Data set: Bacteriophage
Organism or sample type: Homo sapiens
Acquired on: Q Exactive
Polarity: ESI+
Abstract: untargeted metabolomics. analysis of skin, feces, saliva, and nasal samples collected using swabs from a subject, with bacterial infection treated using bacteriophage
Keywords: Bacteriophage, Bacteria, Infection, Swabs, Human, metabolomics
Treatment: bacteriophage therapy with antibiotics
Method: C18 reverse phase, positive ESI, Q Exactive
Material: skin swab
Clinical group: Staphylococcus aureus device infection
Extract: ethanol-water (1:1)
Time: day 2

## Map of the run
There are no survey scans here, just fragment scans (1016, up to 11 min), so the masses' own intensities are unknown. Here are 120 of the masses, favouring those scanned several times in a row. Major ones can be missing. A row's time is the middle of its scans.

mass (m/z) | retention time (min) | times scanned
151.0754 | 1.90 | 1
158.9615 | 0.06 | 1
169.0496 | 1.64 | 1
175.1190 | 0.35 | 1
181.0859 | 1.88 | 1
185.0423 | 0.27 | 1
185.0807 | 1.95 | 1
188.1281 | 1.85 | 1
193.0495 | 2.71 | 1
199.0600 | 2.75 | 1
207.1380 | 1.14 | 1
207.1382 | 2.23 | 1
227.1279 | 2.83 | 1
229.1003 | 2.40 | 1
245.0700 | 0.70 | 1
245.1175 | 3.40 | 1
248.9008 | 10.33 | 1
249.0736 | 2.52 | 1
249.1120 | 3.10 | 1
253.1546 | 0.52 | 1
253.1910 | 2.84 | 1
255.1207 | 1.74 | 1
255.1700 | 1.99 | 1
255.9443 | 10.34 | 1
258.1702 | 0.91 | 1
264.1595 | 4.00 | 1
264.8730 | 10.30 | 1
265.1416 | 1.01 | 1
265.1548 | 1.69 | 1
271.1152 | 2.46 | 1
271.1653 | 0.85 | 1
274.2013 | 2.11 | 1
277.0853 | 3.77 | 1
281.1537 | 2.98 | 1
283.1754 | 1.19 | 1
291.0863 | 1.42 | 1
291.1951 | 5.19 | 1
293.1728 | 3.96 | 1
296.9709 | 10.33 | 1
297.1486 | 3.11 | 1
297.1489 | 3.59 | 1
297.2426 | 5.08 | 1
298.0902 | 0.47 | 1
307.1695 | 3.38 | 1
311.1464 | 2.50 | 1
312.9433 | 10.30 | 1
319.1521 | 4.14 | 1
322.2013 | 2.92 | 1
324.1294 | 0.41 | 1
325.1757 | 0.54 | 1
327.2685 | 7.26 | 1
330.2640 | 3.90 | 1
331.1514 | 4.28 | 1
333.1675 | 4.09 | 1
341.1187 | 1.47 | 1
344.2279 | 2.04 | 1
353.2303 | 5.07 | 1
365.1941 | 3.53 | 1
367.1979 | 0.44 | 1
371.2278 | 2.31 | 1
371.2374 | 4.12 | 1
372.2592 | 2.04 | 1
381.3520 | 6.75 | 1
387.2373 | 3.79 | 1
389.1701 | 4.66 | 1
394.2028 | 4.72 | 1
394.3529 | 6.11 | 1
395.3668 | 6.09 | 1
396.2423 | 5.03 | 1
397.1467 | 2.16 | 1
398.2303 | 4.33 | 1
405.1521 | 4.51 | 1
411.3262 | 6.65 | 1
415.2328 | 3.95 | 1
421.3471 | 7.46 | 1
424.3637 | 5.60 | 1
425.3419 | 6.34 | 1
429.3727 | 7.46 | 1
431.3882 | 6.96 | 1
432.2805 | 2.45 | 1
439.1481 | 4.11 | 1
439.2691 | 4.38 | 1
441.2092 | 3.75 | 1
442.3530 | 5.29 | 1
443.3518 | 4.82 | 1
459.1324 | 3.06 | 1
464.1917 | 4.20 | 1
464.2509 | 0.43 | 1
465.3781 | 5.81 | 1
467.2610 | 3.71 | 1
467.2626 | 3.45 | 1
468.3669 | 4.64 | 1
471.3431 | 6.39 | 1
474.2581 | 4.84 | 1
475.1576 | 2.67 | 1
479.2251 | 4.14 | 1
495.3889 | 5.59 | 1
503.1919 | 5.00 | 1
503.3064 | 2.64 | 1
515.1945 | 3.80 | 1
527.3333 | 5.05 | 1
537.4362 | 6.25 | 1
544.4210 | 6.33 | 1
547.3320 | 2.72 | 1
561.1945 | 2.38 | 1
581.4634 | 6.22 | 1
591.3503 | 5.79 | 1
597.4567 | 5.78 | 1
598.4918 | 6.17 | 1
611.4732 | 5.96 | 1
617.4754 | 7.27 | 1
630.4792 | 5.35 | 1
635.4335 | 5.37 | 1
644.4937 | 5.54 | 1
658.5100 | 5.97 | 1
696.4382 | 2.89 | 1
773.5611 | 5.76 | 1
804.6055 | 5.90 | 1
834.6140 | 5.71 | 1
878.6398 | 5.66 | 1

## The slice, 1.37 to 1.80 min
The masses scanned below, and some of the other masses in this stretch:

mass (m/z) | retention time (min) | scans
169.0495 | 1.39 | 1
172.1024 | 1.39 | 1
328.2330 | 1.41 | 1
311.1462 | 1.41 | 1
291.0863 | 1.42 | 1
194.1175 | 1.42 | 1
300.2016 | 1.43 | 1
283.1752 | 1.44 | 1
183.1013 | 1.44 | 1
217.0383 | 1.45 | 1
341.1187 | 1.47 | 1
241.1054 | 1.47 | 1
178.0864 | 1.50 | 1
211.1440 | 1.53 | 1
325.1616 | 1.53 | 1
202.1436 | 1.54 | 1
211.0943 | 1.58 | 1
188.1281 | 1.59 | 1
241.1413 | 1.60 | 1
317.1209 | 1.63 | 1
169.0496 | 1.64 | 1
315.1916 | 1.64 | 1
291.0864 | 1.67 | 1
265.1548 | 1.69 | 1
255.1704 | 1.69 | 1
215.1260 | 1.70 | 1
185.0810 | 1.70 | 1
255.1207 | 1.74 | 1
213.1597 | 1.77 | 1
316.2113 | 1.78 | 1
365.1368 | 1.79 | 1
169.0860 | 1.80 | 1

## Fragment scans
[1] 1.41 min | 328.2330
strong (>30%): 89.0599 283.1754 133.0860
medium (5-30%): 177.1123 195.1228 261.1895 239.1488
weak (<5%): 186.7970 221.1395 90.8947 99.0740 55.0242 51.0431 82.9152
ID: Tentatively CCOCCOCCOCCOCCOCCOCCO (C14H30O7, [M+NH4]+). Confidence 0.63. Class: Organooxygen compounds.
Structure candidates for C14H30O7 [M+NH4]+, most likely first: 63% CCOCCOCCOCCOCCOCCOCCO | 37% other
Peak assignments: 283.1754: C12H27O7+ | 239.1488: C10H23O6+ | 195.1228: C8H19O5+ | 177.1123: C8H17O4+ | 133.0860: C6H13O3+ | 89.0599: C4H9O2+

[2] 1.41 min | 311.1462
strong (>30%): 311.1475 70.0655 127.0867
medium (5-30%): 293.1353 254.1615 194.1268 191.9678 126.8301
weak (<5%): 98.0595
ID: Mass differences fit H2O to 293.1353. Tentative formulas, best first: C12H19N6O4+, score 0.80. The first would be C12H18N6O4 as [M+H]+. Under C12H19N6O4+: assigned ions: 293.1353 C12H17N6O3+, 127.0867 C6H11N2O+, 98.0595 C5H8NO+, 70.0655 C4H8N+. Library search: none.

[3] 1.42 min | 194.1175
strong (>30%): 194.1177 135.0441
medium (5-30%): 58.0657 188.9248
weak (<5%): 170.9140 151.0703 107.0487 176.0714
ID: Tentatively (4-carboxyphenyl)methyl-trimethylazanium, C[N+](C)(C)Cc1ccc(C(=O)O)cc1 (C11H16NO2, [M]+). Confidence 0.67. Class: Benzene and substituted derivatives.
Structure candidates for C11H16NO2 [M]+, most likely first: 67% (4-carboxyphenyl)methyl-trimethylazanium, C[N+](C)(C)Cc1ccc(C(=O)O)cc1 | 3% (3-carboxyphenyl)methyl-trimethylazanium, C[N+](C)(C)Cc1cccc(C(=O)O)c1 | 30% other
Peak assignments: 194.1177: C11H16NO2+ precursor | 135.0441: C8H7O2+ | 58.0657: C3H8N+

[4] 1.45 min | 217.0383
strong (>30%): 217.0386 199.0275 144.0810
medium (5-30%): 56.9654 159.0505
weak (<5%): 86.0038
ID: Mass differences fit H2O to 199.0275. No confident formula. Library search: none.

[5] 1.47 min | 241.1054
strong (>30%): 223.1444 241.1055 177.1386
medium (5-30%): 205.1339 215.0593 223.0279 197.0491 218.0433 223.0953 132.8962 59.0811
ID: Tentative composition C10H18NaO5+. This scan alone may not settle the call.

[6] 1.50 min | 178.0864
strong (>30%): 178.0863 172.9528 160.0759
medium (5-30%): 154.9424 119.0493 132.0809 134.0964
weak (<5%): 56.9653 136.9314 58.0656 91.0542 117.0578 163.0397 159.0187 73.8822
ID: Ion formula C10H12NO2+; adduct and structure open. Confidence 0.99.
Peak assignments: 178.0863: C10H12NO2+ precursor | 160.0759: C10H10NO+ | 134.0964: C9H12N+ | 132.0809: C9H10N+ | 119.0493: C8H7O+ | 91.0542: C7H7+ | 58.0656: C3H8N+

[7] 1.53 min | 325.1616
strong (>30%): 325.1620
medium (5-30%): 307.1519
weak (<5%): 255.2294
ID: Tentative composition C15H26NaO6+. This scan alone may not settle the call. Confidence 0.86.
Peak assignments: 325.1620: C15H26NaO6+ precursor | 307.1519: C15H24NaO5+

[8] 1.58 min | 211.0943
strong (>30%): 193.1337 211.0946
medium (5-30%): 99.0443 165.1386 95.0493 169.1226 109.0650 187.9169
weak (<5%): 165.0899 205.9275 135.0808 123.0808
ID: Tentative composition C9H16NaO4+. This scan alone may not settle the call.

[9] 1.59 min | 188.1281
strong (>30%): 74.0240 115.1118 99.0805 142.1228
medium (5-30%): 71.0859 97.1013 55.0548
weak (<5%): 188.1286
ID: Tentatively 2-amino-4-oxononanoic acid, CCCCCC(=O)CC(N)C(=O)O (C9H17NO3, [M+H]+). Confidence 0.70. Class: Carboxylic acids and derivatives.
Structure candidates for C9H17NO3 [M+H]+, most likely first: 70% 2-amino-4-oxononanoic acid, CCCCCC(=O)CC(N)C(=O)O | 30% other
Peak assignments: 188.1286: C9H18NO3+ precursor | 142.1228: C8H16NO+ | 115.1118: C7H15O+ | 99.0805: C6H11O+ | 97.1013: C7H13+ | 74.0240: C2H4NO2+ | 71.0859: C5H11+ | 55.0548: C4H7+

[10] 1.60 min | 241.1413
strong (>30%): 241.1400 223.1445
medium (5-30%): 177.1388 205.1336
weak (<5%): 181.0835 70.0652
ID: Tentative composition C11H22NaO4+. This scan alone may not settle the call.

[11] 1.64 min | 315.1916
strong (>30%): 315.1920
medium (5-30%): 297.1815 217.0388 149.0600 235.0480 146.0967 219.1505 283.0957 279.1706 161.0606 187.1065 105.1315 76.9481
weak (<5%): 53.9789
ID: Tentative composition C15H27N2O5+.

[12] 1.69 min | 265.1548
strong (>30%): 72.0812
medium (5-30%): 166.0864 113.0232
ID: Tentatively Valylphenylalanine, CC(C)C(N)C(=O)NC(Cc1ccccc1)C(=O)O or a related isomer (C14H20N2O3, [M+H]+). Confidence 0.67. Class: Carboxylic acids and derivatives.
Peak assignments: 166.0864: C9H12NO2+ | 113.0232: C5H5O3+ | 72.0812: C4H10N+

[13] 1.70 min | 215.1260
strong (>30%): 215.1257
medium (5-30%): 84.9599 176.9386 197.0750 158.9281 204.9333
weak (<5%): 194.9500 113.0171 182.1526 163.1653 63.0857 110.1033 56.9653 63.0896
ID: Likely inorganic or metal-containing ion. Confidence 0.80.

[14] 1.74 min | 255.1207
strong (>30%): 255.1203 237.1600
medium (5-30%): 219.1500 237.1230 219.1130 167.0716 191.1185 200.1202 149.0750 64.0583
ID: Tentative composition C11H20NaO5+. This scan alone may not settle the call.

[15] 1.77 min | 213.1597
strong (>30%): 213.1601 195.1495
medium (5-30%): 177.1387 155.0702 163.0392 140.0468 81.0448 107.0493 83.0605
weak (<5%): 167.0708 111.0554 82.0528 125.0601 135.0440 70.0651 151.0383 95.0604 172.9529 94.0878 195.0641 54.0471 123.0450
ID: Ion C11H21N2O2+, likely [M+H]+ of C11H20N2O2; structure open. Confidence 0.97.
Peak assignments: 213.1601: C11H21N2O2+ precursor | 195.1495: C11H19N2O+ | 177.1387: C11H17N2+ | 125.0601: C7H9O2+ | 111.0554: C5H7N2O+ | 107.0493: C7H7O+ | 95.0604: C5H7N2+ | 83.0605: C4H7N2+ | 81.0448: C4H5N2+ | 70.0651: C4H8N+

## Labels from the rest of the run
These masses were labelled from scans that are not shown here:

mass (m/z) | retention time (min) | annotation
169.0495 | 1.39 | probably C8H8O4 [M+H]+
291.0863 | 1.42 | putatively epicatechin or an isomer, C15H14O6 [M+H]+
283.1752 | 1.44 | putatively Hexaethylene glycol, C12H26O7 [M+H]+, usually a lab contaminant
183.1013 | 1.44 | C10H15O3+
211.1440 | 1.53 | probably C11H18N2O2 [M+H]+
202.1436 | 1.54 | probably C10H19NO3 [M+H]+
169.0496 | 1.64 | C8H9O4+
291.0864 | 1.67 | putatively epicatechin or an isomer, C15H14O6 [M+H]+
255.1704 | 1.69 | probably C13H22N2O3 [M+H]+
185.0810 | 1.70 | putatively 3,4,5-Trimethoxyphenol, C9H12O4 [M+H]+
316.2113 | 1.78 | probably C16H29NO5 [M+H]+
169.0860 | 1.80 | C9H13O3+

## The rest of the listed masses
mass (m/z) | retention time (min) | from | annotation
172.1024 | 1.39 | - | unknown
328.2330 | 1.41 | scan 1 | tentatively CCOCCOCCOCCOCCOCCOCCO, C14H30O7 [M+NH4]+, usually a lab contaminant
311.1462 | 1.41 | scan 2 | unknown
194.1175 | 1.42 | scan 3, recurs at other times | tentatively (4-carboxyphenyl)methyl-trimethylazanium, C11H16NO2 [M]+, usually a lab contaminant (perhaps background, or a peak's tail)
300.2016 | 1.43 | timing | probably [M+NH4]+ of the molecule that gives 283.1752 (putatively Hexaethylene glycol), usually a lab contaminant
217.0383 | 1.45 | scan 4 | unknown
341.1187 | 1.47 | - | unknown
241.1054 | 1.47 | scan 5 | tentatively C10H18NaO5+
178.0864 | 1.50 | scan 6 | C10H12NO2+
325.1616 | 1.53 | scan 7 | tentatively C15H26NaO6+
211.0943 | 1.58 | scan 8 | tentatively C9H16NaO4+
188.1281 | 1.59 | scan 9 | tentatively 2-amino-4-oxononanoic acid, C9H17NO3 [M+H]+
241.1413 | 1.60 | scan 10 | tentatively C11H22NaO4+
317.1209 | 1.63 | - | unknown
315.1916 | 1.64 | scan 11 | tentatively C15H27N2O5+
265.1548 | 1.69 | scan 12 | tentatively Valylphenylalanine or an isomer, C14H20N2O3 [M+H]+
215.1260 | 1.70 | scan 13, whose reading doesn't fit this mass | unknown
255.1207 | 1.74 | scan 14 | tentatively C11H20NaO5+
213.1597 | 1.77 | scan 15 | probably C11H20N2O2 [M+H]+
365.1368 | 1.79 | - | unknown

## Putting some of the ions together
- At 1.44 min, 2 masses probably come from one molecule, putatively Hexaethylene glycol (C12H26O7), usually a lab contaminant: 283.1752 [M+H]+ and 300.2016 [M+NH4]+.